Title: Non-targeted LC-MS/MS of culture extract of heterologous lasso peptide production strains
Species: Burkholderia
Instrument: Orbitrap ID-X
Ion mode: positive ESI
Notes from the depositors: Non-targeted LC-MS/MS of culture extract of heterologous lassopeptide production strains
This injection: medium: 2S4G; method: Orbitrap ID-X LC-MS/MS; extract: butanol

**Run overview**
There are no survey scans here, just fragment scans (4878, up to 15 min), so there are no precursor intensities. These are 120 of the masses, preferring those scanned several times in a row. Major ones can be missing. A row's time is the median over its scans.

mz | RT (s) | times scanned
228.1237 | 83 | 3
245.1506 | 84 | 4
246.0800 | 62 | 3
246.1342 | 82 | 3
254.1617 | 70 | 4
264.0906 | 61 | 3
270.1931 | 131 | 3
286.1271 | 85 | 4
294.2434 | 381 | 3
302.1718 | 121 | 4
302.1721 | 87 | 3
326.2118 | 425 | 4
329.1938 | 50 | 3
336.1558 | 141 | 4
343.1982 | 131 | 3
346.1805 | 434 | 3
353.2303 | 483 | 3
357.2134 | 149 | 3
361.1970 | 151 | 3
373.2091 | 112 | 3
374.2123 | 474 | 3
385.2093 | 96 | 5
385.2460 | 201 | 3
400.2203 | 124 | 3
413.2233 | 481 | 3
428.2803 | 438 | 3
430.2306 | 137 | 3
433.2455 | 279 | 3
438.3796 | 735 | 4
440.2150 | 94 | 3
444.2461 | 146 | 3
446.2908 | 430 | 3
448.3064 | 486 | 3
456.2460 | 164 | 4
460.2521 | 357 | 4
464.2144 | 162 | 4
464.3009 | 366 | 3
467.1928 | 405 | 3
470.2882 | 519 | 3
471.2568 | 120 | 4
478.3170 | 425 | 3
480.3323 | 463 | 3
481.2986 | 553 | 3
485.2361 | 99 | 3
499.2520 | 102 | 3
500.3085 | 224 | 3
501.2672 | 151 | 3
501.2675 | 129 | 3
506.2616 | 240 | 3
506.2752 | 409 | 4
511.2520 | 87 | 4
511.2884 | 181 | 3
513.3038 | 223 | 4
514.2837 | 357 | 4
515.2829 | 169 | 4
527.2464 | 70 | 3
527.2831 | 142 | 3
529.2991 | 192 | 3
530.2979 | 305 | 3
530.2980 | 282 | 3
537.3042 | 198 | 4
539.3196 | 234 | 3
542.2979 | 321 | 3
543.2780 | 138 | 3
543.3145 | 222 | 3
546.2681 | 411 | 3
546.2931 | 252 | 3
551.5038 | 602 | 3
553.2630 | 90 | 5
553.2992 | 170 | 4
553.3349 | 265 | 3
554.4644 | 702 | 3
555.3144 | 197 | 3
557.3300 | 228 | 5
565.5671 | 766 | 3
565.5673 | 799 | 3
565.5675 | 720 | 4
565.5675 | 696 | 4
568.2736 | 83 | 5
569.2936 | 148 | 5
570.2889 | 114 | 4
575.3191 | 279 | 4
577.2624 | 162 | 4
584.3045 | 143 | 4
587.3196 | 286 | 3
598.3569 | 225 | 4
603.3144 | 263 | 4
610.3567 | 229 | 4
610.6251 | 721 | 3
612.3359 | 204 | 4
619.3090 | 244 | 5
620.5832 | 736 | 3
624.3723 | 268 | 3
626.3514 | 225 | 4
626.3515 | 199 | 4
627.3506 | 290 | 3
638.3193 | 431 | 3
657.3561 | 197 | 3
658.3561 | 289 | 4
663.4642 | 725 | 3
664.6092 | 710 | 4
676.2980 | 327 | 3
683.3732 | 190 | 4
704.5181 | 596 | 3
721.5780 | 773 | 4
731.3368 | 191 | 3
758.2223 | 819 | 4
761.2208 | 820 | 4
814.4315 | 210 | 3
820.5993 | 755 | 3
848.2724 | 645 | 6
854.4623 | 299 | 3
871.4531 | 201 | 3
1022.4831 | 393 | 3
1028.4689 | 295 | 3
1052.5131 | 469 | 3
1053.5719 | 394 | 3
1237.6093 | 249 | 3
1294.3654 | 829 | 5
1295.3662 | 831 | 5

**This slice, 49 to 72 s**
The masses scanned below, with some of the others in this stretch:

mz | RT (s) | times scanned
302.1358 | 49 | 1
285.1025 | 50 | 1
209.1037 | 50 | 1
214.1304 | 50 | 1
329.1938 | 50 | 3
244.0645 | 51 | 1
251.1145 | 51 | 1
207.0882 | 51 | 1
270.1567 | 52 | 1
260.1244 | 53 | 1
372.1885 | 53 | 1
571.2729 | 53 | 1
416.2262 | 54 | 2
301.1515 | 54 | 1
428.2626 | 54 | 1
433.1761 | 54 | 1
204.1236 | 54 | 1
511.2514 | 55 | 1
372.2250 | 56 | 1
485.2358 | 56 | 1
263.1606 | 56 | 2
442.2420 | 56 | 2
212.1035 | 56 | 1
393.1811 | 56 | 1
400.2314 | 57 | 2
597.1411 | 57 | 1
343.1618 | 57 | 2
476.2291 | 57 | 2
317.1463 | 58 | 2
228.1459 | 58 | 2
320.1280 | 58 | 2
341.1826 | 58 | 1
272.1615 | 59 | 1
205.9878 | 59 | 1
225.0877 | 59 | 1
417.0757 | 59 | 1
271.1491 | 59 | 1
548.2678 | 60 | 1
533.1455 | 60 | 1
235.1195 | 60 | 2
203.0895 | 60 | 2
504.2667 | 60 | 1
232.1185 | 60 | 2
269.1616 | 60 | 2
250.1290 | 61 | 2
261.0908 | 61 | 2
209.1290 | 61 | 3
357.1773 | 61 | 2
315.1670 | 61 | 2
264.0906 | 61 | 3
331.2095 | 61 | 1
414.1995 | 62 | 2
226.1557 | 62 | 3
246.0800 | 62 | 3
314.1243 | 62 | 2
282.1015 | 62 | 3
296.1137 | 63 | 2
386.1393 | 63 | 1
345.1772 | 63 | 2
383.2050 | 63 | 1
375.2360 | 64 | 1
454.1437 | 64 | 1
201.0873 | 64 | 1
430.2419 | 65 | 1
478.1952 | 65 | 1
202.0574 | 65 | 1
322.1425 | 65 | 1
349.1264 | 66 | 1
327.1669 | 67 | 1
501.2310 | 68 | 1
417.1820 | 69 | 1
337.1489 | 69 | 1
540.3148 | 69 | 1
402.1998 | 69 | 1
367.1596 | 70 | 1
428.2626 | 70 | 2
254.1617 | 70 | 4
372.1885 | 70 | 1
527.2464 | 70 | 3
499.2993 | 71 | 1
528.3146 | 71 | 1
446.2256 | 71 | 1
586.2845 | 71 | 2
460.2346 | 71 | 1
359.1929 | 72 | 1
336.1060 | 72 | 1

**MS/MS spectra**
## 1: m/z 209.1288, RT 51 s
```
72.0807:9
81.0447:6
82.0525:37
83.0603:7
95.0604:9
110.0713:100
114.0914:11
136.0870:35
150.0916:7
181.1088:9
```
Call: Tentative composition C11H17N2O2+.

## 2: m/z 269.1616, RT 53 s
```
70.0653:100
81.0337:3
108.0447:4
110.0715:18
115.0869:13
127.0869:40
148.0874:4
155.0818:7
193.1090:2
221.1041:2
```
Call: Ion C12H21N4O3+, likely [M+H]+ of C12H20N4O3; structure open. Confidence 0.85.
Possible structures for C12H20N4O3 [M+H]+ (probability): 50% NCC(=O)N1CCCC1C(=O)N1CCCC1C(N)=O | 50% not listed
Peak assignments: 155.0818 C7H11N2O2+ | 148.0874 C8H10N3+ | 127.0869 C6H11N2O+ | 115.0869 C5H11N2O+ | 110.0715 C5H8N3+ | 108.0447 C6H6NO+ | 70.0653 C4H8N+

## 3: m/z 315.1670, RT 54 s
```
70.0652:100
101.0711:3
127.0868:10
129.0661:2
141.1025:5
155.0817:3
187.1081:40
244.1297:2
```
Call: Ion C13H23N4O5+, likely [M+H]+ of C13H22N4O5; structure open. Confidence 1.00.
Possible structures for C13H22N4O5 [M+H]+ (probability): 21% CC(N)C(=O)NCC(=O)N1CCCC1C(=O)NC(C)C(=O)O (in silico) | 79% not listed
Peak assignments: 187.1081 C8H15N2O3+ | 141.1025 C7H13N2O+ | 127.0868 C6H11N2O+ | 70.0652 C4H8N+

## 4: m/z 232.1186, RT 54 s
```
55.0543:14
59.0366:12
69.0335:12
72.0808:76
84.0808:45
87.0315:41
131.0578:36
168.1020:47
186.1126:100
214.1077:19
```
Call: Ion formula C10H18NO5+; adduct and structure open. Confidence 0.99. Likely class: Carboxylic acids and derivatives.
Peak assignments: 214.1077 C10H16NO4+ (H2O lost) | 186.1126 C9H16NO3+ (CH2O2 lost) | 168.1020 C9H14NO2+ (CH2O2 + H2O lost) | 84.0808 C5H10N+ | 72.0808 C4H10N+ | 69.0335 C4H5O+ | 55.0543 C4H7+

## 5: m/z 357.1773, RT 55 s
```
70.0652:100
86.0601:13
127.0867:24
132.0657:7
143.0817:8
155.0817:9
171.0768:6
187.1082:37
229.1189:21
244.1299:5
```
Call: Ion C15H25N4O6+, likely [M+H]+ of C15H24N4O6; structure open. Confidence 0.97.
Possible structures for C15H24N4O6 [M+H]+ (probability): 18% CC(NC(=O)C1CCCN1C(=O)CNC(=O)C1CC(O)CN1)C(=O)O (in silico) | 82% not listed
Peak assignments: 244.1299 C10H18N3O4+ | 229.1189 C10H17N2O4+ | 187.1082 C8H15N2O3+ | 171.0768 C7H11N2O3+ | 155.0817 C7H11N2O2+ | 143.0817 C6H11N2O2+ | 132.0657 C5H10NO3+ | 127.0867 C6H11N2O+ | 86.0601 C4H8NO+ | 70.0652 C4H8N+

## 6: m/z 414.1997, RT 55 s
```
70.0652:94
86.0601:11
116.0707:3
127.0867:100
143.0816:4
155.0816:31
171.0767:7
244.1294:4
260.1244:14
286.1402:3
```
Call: Ion C17H28N5O7+, likely [M+H]+ of C17H27N5O7; structure open. Confidence 0.97. Likely class: Polypeptides.
Possible structures for C17H27N5O7 [M+H]+ (probability): 14% CC(NC(=O)CNC(=O)C1CC(O)CN1C(=O)C1CCCN1C(=O)CN)C(=O)O (in silico) | 86% not listed
Peak assignments: 260.1244 C10H18N3O5+ | 244.1294 C10H18N3O4+ | 171.0767 C7H11N2O3+ | 155.0816 C7H11N2O2+ | 143.0816 C6H11N2O2+ | 127.0867 C6H11N2O+ | 86.0601 C4H8NO+ | 70.0652 C4H8N+

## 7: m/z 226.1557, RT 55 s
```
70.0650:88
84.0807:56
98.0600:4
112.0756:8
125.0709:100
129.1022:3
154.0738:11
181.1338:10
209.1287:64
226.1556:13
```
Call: Ion formula C11H20N3O2+; adduct and structure open. Confidence 0.99. Likely class: Carboxylic acids and derivatives. Possibly formed in the source.
Peak assignments: 226.1556 C11H20N3O2+ precursor | 209.1287 C11H17N2O2+ (NH3 lost) | 181.1338 C10H17N2O+ (CH3NO lost) | 154.0738 C7H10N2O2+• | 125.0709 C6H9N2O+ | 112.0756 C6H10NO+ | 98.0600 C5H8NO+ | 84.0807 C5H10N+ | 70.0650 C4H8N+

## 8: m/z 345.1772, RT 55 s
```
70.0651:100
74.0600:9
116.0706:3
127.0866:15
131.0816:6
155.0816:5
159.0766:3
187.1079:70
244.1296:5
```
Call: Ion C14H25N4O6+, likely [M+H]+ of C14H24N4O6; structure open. Confidence 0.99.
Possible structures for C14H24N4O6 [M+H]+ (probability): 18% CC(NC(=O)C1CCCN1C(=O)CNC(=O)C(N)C(C)O)C(=O)O (in silico) | 82% not listed
Peak assignments: 244.1296 C10H18N3O4+ | 187.1079 C8H15N2O3+ | 155.0816 C7H11N2O2+ | 131.0816 C5H11N2O2+ | 127.0866 C6H11N2O+ | 74.0600 C3H8NO+ | 70.0651 C4H8N+

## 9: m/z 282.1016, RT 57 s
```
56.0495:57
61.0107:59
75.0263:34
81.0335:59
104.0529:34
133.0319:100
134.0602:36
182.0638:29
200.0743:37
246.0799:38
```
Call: Ion C10H20NO6S+, likely [M+H]+ of C10H19NO6S; structure open. Confidence 0.83. Likely class: Carboxylic acids and derivatives.
Possible structures for C10H19NO6S [M+H]+ (probability): 13% CSCCC(NC(=O)C(O)CC(O)CO)C(=O)O (in silico) | 87% not listed
Peak assignments: 246.0799 C10H16NO4S+ (2 H2O lost) | 200.0743 C9H14NO2S+ | 182.0638 C9H12NOS+ | 134.0602 C8H8NO+ | 133.0319 C5H9O2S+ | 104.0529 C4H10NS+ | 81.0335 C5H5O+ | 75.0263 C3H7S+ | 61.0107 C2H5S+ | 56.0495 C3H6N+

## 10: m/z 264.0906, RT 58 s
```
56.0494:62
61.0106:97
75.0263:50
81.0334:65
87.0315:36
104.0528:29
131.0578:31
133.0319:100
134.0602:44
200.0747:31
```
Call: Comes out with scan 9, and the two masses fit one molecule, C10H19NO6S, as [M+H]+ there and [M+H-H2O]+ here. That would make the ion C10H18NO5S+.
Peak assignments: 200.0747 C9H14NO2S+ (CH2O2 + H2O lost) | 134.0602 C8H8NO+ | 133.0319 C5H9O2S+ | 104.0528 C4H10NS+ | 81.0334 C5H5O+ | 75.0263 C3H7S+ | 61.0106 C2H5S+ | 56.0494 C3H6N+

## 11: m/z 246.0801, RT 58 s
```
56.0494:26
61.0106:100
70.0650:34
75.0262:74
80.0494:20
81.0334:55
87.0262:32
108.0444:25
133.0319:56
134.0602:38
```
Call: Appears at about the same time as scan 9, and together they fit one molecule, C10H19NO6S, as [M+H]+ there and [M+H-2H2O]+ here. So this ion is probably C10H16NO4S+.
Peak assignments: 134.0602 C8H8NO+ | 133.0319 C5H9O2S+ | 108.0444 C6H6NO+ | 87.0262 C4H7S+ | 81.0334 C5H5O+ | 80.0494 C5H6N+ | 75.0262 C3H7S+ | 70.0650 C4H8N+ | 61.0106 C2H5S+ | 56.0494 C3H6N+

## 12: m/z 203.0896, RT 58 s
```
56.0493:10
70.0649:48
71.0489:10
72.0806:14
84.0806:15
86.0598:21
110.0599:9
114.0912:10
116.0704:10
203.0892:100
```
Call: Fragments with one fitting formula: 110.0599 C6H8NO+, 86.0598 C4H8NO+, 84.0806 C5H10N+, 72.0806 C4H10N+, 71.0489 C4H7O+, 70.0649 C4H8N+, 56.0493 C3H6N+. Possible markers: 84.0806 (lysine or pipecolate immonium), 70.0649 (proline immonium).

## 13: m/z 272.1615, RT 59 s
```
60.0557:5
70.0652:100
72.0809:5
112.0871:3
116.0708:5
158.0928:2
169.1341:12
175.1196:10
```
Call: Likely Pro-Val-Gly, CC(C)C(NC(=O)C1CCCN1)C(=O)NCC(=O)O or a close isomer (C12H21N3O4, [M+H]+). Confidence 0.78. Likely class: Carboxylic acids and derivatives.
Peak assignments: 169.1341 C9H17N2O+ | 116.0708 C5H10NO2+ | 72.0809 C4H10N+ | 70.0652 C4H8N+

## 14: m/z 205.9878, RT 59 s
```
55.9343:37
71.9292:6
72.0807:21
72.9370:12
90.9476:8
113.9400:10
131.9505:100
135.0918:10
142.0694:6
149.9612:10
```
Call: Likely inorganic or metal-containing ion. Confidence 0.80.

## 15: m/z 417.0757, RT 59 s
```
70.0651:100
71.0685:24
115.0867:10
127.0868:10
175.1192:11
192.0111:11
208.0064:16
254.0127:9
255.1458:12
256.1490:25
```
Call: Fragments with one fitting formula: 127.0868 C6H11N2O+, 115.0867 C5H11N2O+, 70.0651 C4H8N+. Possible markers: 70.0651 (proline immonium).

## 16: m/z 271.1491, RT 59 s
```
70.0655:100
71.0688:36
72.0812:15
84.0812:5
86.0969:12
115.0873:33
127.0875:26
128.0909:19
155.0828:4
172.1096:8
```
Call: Fragments with one fitting formula: 115.0873 C5H11N2O+, 86.0969 C5H12N+, 84.0812 C5H10N+, 72.0812 C4H10N+, 70.0655 C4H8N+. Possible markers: 70.0655 (proline immonium).

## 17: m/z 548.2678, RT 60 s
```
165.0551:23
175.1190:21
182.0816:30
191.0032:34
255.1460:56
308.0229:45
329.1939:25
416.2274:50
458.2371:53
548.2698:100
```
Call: Unassigned.

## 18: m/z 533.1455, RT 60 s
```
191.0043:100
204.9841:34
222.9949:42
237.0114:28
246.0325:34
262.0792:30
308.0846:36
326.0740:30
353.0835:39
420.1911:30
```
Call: No confident match or formula.

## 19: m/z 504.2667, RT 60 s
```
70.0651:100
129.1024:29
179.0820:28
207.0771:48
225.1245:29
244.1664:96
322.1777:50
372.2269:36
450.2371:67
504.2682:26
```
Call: Ion C21H38N5O9+, likely [M+H]+ of C21H37N5O9; structure open. A better scan would help confirm this. Confidence 0.76.
Possible structures for C21H37N5O9 [M+H]+ (probability): 11% CCC(C)C(NC(=O)C(CC(=O)O)NC(=O)C(N)CCC(=O)O)C(=O)NC(CCCCN)C(=O)O (in silico) | 89% not listed
Peak assignments: 504.2682 C21H38N5O9+ precursor | 372.2269 C18H32N2O6+• | 244.1664 C11H22N3O3+ | 225.1245 C11H17N2O3+ | 207.0771 C10H11N2O3+ | 179.0820 C9H11N2O2+ | 129.1024 C6H13N2O+ | 70.0651 C4H8N+

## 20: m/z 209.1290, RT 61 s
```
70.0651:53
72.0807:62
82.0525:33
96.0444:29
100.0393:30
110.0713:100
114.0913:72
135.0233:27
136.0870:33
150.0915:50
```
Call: Ion formula C11H17N2O2+; adduct and structure open. A better scan would help confirm this. Confidence 0.97.
Peak assignments: 150.0915 C9H12NO+ (C2H5NO lost) | 114.0913 C6H12NO+ (C5H5NO lost) | 100.0393 C4H6NO2+ | 96.0444 C5H6NO+ | 72.0807 C4H10N+ | 70.0651 C4H8N+

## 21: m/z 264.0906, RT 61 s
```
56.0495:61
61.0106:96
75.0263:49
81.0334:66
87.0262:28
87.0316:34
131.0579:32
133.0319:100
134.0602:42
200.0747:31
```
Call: Elutes with scan 9, and together they fit one molecule, C10H19NO6S, as [M+H]+ there and [M+H-H2O]+ here. So this ion is probably C10H18NO5S+.
Peak assignments: 200.0747 C9H14NO2S+ (CH2O2 + H2O lost) | 134.0602 C8H8NO+ | 133.0319 C5H9O2S+ | 87.0262 C4H7S+ | 81.0334 C5H5O+ | 75.0263 C3H7S+ | 61.0106 C2H5S+ | 56.0495 C3H6N+

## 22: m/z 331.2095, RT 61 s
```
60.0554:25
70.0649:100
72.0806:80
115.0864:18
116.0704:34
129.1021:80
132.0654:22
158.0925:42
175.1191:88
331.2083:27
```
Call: [M+H]+ of C13H26N6O4; a weak lead is glycylvalylarginine, CC(C)C(NC(=O)CN)C(=O)NC(CCCN=C(N)N)C(=O)O or something close to it. Confidence 0.50. Likely class: Polypeptides.
Peak assignments: 331.2083 C13H27N6O4+ precursor | 175.1191 C6H15N4O2+ | 158.0925 C6H12N3O2+ | 132.0654 C5H10NO3+ | 129.1021 C6H13N2O+ | 116.0704 C5H10NO2+ | 115.0864 C5H11N2O+ | 72.0806 C4H10N+ | 70.0649 C4H8N+

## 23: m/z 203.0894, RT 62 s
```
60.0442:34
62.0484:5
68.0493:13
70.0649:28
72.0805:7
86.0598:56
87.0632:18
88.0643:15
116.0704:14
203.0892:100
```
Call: Fragments with one fitting formula: 86.0598 C4H8NO+, 72.0805 C4H10N+, 70.0649 C4H8N+, 68.0493 C4H6N+, 60.0442 C2H6NO+. Possible markers: 70.0649 (proline immonium).

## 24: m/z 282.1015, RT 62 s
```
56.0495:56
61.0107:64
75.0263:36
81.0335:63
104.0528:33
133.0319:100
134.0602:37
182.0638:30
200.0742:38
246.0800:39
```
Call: Ion C10H20NO6S+, likely [M+H]+ of C10H19NO6S; structure open. Confidence 0.83. Likely class: Carboxylic acids and derivatives.
Possible structures for C10H19NO6S [M+H]+ (probability): 13% CSCCC(NC(=O)C(O)CC(O)CO)C(=O)O (in silico) | 87% not listed
Peak assignments: 246.0800 C10H16NO4S+ (2 H2O lost) | 200.0742 C9H14NO2S+ | 182.0638 C9H12NOS+ | 134.0602 C8H8NO+ | 133.0319 C5H9O2S+ | 104.0528 C4H10NS+ | 81.0335 C5H5O+ | 75.0263 C3H7S+ | 61.0107 C2H5S+ | 56.0495 C3H6N+

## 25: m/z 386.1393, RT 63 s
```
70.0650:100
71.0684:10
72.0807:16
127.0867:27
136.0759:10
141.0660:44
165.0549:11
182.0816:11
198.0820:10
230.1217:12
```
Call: Fragments with one fitting formula: 141.0660 C6H9N2O2+, 136.0759 C8H10NO+, 127.0867 C6H11N2O+, 72.0807 C4H10N+, 70.0650 C4H8N+. Possible markers: 70.0650 (proline immonium). Ranked ion formulas (unconfirmed): C16H24N3O6S+ 0.08.

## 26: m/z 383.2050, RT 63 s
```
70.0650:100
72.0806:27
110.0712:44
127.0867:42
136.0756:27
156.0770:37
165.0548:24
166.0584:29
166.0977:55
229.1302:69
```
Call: Tentative composition C16H27N6O5+. Another ion of the same compound would help confirm this. Confidence 0.87.
Peak assignments: 229.1302 C9H17N4O3+ | 166.0977 C8H12N3O+ | 165.0548 C9H9O3+ | 156.0770 C6H10N3O2+ | 136.0756 C8H10NO+ | 127.0867 C6H11N2O+ | 110.0712 C5H8N3+ | 72.0806 C4H10N+ | 70.0650 C4H8N+

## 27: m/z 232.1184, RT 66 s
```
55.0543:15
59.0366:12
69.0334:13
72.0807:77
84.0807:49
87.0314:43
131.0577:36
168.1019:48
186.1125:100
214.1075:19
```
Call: Ion formula C10H18NO5+; adduct and structure open. Confidence 0.99. Likely class: Carboxylic acids and derivatives.
Peak assignments: 214.1075 C10H16NO4+ (H2O lost) | 186.1125 C9H16NO3+ (CH2O2 lost) | 168.1019 C9H14NO2+ (CH2O2 + H2O lost) | 84.0807 C5H10N+ | 72.0807 C4H10N+ | 69.0334 C4H5O+ | 55.0543 C4H7+

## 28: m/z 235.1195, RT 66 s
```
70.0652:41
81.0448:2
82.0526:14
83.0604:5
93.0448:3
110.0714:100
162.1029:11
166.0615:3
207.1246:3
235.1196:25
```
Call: Putatively Cyclo(his-pro) (C11H14N4O2, [M+H]+): O=C1NC(Cc2cnc[nH]2)C(=O)N2CCCC12.
Peak assignments: 235.1196 C11H15N4O2+ precursor | 207.1246 C10H15N4O+ (CO lost) | 166.0615 C7H8N3O2+ (C4H7N lost) | 162.1029 C9H12N3+ (C2H3NO2 lost) | 110.0714 C5H8N3+ | 93.0448 C5H5N2+ | 83.0604 C4H7N2+ | 81.0448 C4H5N2+ | 70.0652 C4H8N+

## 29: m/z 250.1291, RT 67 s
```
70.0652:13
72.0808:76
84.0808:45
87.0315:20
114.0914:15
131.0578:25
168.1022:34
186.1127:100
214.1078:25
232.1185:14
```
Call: Ion C10H20NO6+, likely [M+H]+ of C10H19NO6; structure open. Confidence 0.89. Likely class: Carboxylic acids and derivatives.
Possible structures for C10H19NO6 [M+H]+ (probability): 9% CC(C)C(NCC(=O)C(O)C(O)CO)C(=O)O | 6% CC(C)C(NCC1(O)OCC(O)C1O)C(=O)O (in silico) | 85% not listed
Peak assignments: 232.1185 C10H18NO5+ (H2O lost) | 214.1078 C10H16NO4+ (2 H2O lost) | 186.1127 C9H16NO3+ (CH2O2 + H2O lost) | 168.1022 C9H14NO2+ | 114.0914 C6H12NO+ | 84.0808 C5H10N+ | 72.0808 C4H10N+ | 70.0652 C4H8N+

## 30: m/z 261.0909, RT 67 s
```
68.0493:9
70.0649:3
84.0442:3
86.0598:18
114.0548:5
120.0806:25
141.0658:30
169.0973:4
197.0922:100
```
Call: Ion C10H17N2O4S+, likely [M+H]+ of C10H16N2O4S; structure open. Confidence 0.99. Likely class: Carboxylic acids and derivatives.
Peak assignments: 197.0922 C9H13N2O3+ (CH4OS lost) | 169.0973 C8H13N2O2+ (C2H4O2S lost) | 141.0658 C6H9N2O2+ | 120.0806 C8H10N+ | 114.0548 C5H8NO2+ | 86.0598 C4H8NO+ | 68.0493 C4H6N+

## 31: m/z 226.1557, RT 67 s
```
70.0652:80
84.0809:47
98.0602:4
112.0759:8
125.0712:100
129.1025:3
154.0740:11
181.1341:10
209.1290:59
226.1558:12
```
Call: Ion formula C11H20N3O2+; adduct and structure open. Confidence 0.99. Likely class: Carboxylic acids and derivatives. Possibly formed in the source.
Peak assignments: 226.1558 C11H20N3O2+ precursor | 209.1290 C11H17N2O2+ (NH3 lost) | 181.1341 C10H17N2O+ (CH3NO lost) | 154.0740 C7H10N2O2+• | 125.0712 C6H9N2O+ | 112.0759 C6H10NO+ | 84.0809 C5H10N+ | 70.0652 C4H8N+

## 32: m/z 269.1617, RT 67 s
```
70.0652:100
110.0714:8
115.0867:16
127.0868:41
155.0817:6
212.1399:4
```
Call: [M+H]+ of C12H20N4O3; a weak lead is NCC(=O)N1CCCC1C(=O)N1CCCC1C(N)=O or something close to it. Confidence 0.50.
Peak assignments: 155.0817 C7H11N2O2+ | 127.0868 C6H11N2O+ | 115.0867 C5H11N2O+ | 110.0714 C5H8N3+ | 70.0652 C4H8N+

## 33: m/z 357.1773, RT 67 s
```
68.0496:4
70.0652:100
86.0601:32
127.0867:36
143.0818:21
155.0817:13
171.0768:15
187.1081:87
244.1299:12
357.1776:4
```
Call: Ion C15H25N4O6+, likely [M+H]+ of C15H24N4O6; structure open. Confidence 0.98.
Possible structures for C15H24N4O6 [M+H]+ (probability): 18% CC(NC(=O)C1CCCN1C(=O)CNC(=O)C1CC(O)CN1)C(=O)O (in silico) | 82% not listed
Peak assignments: 357.1776 C15H25N4O6+ precursor | 244.1299 C10H18N3O4+ | 187.1081 C8H15N2O3+ | 171.0768 C7H11N2O3+ | 155.0817 C7H11N2O2+ | 143.0818 C6H11N2O2+ | 127.0867 C6H11N2O+ | 86.0601 C4H8NO+ | 70.0652 C4H8N+

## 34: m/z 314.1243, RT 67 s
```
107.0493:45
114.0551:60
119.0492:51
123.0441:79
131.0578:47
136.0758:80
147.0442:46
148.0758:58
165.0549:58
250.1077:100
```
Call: Ion C14H20NO7+, likely [M+H]+ of C14H19NO7; structure open. Confidence 0.98.
Possible structures for C14H19NO7 [M+H]+ (probability): 14% O=C(O)C(Cc1ccc(O)cc1)NCC1(O)OCC(O)C1O (in silico) | 7% O=C(O)C(Cc1ccc(O)cc1)NCC(=O)C(O)C(O)CO (in silico) | 79% not listed
Peak assignments: 250.1077 C13H16NO4+ (CH2O2 + H2O lost) | 165.0549 C9H9O3+ | 148.0758 C9H10NO+ | 147.0442 C9H7O2+ | 136.0758 C8H10NO+ | 123.0441 C7H7O2+ | 119.0492 C8H7O+ | 114.0551 C5H8NO2+ | 107.0493 C7H7O+

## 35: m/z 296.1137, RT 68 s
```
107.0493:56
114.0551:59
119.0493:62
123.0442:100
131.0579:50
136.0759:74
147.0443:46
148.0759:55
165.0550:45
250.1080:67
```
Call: Elutes with scan 34, and together they fit one molecule, C14H19NO7, as [M+H]+ there and [M+H-H2O]+ here. The ion is then C14H18NO6+.
Peak assignments: 250.1080 C13H16NO4+ (CH2O2 lost) | 165.0550 C9H9O3+ | 148.0759 C9H10NO+ | 147.0443 C9H7O2+ | 136.0759 C8H10NO+ | 123.0442 C7H7O2+ | 119.0493 C8H7O+ | 114.0551 C5H8NO2+ | 107.0493 C7H7O+

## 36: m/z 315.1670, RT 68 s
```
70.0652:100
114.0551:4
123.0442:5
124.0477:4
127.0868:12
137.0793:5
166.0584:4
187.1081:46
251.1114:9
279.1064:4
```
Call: Ion C13H23N4O5+, likely [M+H]+ of C13H22N4O5; structure open. Confidence 0.96.
Possible structures for C13H22N4O5 [M+H]+ (probability): 21% CC(N)C(=O)NCC(=O)N1CCCC1C(=O)NC(C)C(=O)O (in silico) | 79% not listed
Peak assignments: 187.1081 C8H15N2O3+ | 127.0868 C6H11N2O+ | 123.0442 C7H7O2+ | 70.0652 C4H8N+

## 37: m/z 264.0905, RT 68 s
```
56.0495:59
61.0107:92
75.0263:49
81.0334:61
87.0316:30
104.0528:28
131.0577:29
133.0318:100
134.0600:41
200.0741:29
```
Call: Appears at about the same time as scan 9, and together they fit one molecule, C10H19NO6S, as [M+H]+ there and [M+H-H2O]+ here. So this ion is probably C10H18NO5S+.
Peak assignments: 200.0741 C9H14NO2S+ (CH2O2 + H2O lost) | 134.0600 C8H8NO+ | 133.0318 C5H9O2S+ | 104.0528 C4H10NS+ | 81.0334 C5H5O+ | 75.0263 C3H7S+ | 61.0107 C2H5S+ | 56.0495 C3H6N+

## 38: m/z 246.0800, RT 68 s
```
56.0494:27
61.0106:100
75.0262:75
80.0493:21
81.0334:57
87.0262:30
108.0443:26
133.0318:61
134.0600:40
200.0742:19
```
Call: Comes out with scan 9, and the two masses fit one molecule, C10H19NO6S, as [M+H]+ there and [M+H-2H2O]+ here. So this ion is probably C10H16NO4S+.
Peak assignments: 200.0742 C9H14NO2S+ (CH2O2 lost) | 134.0600 C8H8NO+ | 133.0318 C5H9O2S+ | 108.0443 C6H6NO+ | 87.0262 C4H7S+ | 81.0334 C5H5O+ | 80.0493 C5H6N+ | 75.0262 C3H7S+ | 61.0106 C2H5S+ | 56.0494 C3H6N+

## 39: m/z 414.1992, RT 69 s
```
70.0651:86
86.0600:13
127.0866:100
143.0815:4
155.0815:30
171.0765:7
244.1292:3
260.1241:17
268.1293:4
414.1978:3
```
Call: Ion C17H28N5O7+, likely [M+H]+ of C17H27N5O7; structure open. Confidence 0.97. Likely class: Polypeptides.
Possible structures for C17H27N5O7 [M+H]+ (probability): 14% CC(NC(=O)CNC(=O)C1CC(O)CN1C(=O)C1CCCN1C(=O)CN)C(=O)O (in silico) | 86% not listed
Peak assignments: 414.1978 C17H28N5O7+ precursor | 260.1241 C10H18N3O5+ | 171.0765 C7H11N2O3+ | 155.0815 C7H11N2O2+ | 127.0866 C6H11N2O+ | 86.0600 C4H8NO+ | 70.0651 C4H8N+

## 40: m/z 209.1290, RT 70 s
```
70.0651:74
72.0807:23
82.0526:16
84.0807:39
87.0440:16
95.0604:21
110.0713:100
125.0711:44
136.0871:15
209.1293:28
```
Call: Ion formula C11H17N2O2+; adduct and structure open. Confidence 0.97. Likely class: Carboxylic acids and derivatives. A better scan would help confirm this.
Peak assignments: 209.1293 C11H17N2O2+ precursor | 125.0711 C6H9N2O+ (C5H8O lost) | 95.0604 C5H7N2+ | 87.0440 C4H7O2+ | 84.0807 C5H10N+ | 72.0807 C4H10N+ | 70.0651 C4H8N+

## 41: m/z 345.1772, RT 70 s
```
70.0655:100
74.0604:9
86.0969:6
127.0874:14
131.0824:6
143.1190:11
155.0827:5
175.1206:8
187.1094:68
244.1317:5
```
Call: Ion C14H25N4O6+, likely [M+H]+ of C14H24N4O6; structure open. Confidence 0.98. Likely class: Polypeptides.
Possible structures for C14H24N4O6 [M+H]+ (probability): 18% CC(NC(=O)C1CCCN1C(=O)CNC(=O)C(N)C(C)O)C(=O)O (in silico) | 82% not listed
Peak assignments: 143.1190 C7H15N2O+ | 131.0824 C5H11N2O2+ | 127.0874 C6H11N2O+ | 86.0969 C5H12N+ | 74.0604 C3H8NO+ | 70.0655 C4H8N+

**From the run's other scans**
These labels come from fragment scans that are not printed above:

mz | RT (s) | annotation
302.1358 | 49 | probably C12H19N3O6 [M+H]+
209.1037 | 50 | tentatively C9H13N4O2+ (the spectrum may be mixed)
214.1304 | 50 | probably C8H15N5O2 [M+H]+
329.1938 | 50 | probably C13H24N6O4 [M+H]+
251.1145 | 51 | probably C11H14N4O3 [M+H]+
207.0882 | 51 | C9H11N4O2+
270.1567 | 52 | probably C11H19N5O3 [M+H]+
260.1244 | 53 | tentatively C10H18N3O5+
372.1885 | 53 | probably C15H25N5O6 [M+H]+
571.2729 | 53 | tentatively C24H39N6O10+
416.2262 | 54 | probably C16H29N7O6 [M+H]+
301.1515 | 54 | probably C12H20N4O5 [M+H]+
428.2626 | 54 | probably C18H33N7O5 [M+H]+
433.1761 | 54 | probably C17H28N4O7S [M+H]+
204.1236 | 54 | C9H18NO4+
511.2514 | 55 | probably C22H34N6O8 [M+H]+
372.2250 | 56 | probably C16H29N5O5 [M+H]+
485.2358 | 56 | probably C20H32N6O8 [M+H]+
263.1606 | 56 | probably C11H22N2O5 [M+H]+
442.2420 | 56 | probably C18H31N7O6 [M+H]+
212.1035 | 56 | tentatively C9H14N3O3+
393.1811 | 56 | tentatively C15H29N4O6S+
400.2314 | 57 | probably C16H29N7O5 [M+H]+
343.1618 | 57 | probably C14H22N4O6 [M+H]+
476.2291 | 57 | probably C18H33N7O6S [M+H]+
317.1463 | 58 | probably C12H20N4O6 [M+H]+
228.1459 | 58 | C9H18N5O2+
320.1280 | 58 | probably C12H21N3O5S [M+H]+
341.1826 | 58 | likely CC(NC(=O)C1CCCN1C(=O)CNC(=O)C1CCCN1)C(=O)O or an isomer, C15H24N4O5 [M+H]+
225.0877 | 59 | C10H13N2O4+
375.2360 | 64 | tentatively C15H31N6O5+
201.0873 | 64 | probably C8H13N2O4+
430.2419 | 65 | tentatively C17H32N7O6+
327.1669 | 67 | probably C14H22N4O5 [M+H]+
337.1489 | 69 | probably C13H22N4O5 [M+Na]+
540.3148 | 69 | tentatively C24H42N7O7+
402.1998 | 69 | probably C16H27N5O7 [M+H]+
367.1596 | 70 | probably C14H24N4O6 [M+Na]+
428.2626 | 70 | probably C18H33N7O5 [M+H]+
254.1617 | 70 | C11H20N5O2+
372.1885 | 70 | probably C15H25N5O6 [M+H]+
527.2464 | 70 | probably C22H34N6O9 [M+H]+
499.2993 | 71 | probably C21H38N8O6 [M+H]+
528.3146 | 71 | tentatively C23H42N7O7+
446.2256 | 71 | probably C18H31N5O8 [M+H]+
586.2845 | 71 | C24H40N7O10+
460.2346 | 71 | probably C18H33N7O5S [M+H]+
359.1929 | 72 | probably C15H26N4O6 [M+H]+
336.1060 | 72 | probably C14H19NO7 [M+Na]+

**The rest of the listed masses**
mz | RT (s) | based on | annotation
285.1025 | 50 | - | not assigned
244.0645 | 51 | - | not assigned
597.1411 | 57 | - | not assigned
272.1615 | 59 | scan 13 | likely Pro-Val-Gly or an isomer, C12H21N3O4 [M+H]+
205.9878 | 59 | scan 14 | probably an inorganic or metal-containing ion
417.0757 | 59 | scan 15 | not assigned
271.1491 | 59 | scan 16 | not assigned
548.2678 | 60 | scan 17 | not assigned
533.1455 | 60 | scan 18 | not assigned
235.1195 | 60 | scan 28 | putatively Cyclo(his-pro), C11H14N4O2 [M+H]+
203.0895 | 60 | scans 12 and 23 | not assigned
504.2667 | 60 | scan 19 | probably C21H37N5O9 [M+H]+
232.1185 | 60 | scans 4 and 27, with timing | probably [M+H-H2O]+ of the molecule that gives 250.1290 (C10H19NO6)
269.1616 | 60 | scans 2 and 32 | tentatively NCC(=O)N1CCCC1C(=O)N1CCCC1C(N)=O or an isomer, C12H20N4O3 [M+H]+
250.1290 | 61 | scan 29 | probably C10H19NO6 [M+H]+
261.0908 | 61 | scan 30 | probably C10H16N2O4S [M+H]+
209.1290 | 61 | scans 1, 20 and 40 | tentatively C11H17N2O2+
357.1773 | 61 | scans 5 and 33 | probably C15H24N4O6 [M+H]+
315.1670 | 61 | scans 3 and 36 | probably C13H22N4O5 [M+H]+
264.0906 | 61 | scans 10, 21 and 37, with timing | probably [M+H-H2O]+ of the molecule that gives 282.1015 (C10H19NO6S)
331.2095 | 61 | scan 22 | tentatively glycylvalylarginine or an isomer, C13H26N6O4 [M+H]+
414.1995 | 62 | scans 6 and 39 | probably C17H27N5O7 [M+H]+
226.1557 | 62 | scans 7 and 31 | C11H20N3O2+
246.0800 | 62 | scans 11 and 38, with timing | probably [M+H-2H2O]+ of the molecule that gives 282.1015 (C10H19NO6S)
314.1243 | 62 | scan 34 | probably C14H19NO7 [M+H]+
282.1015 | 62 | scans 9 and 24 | probably C10H19NO6S [M+H]+
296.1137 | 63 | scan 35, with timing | probably [M+H-H2O]+ of the molecule that gives 314.1243 (C14H19NO7)
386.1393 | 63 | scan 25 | not assigned
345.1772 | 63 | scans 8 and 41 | probably C14H24N4O6 [M+H]+
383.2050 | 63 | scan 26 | tentatively C16H27N6O5+
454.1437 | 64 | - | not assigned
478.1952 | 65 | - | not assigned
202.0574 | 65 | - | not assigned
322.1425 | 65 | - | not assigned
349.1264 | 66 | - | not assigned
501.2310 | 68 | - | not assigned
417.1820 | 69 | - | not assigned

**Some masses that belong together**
- At 61 s, 2 masses probably come from one molecule, C10H19NO6: 250.1290 [M+H]+ and 232.1185 [M+H-H2O]+.
- At 62 s, 2 masses probably come from one molecule, C14H19NO7: 314.1243 [M+H]+ and 296.1137 [M+H-H2O]+.
- At 62 s, 3 masses probably come from one molecule, C10H19NO6S: 282.1015 [M+H]+, 264.0906 [M+H-H2O]+ and 246.0800 [M+H-2H2O]+.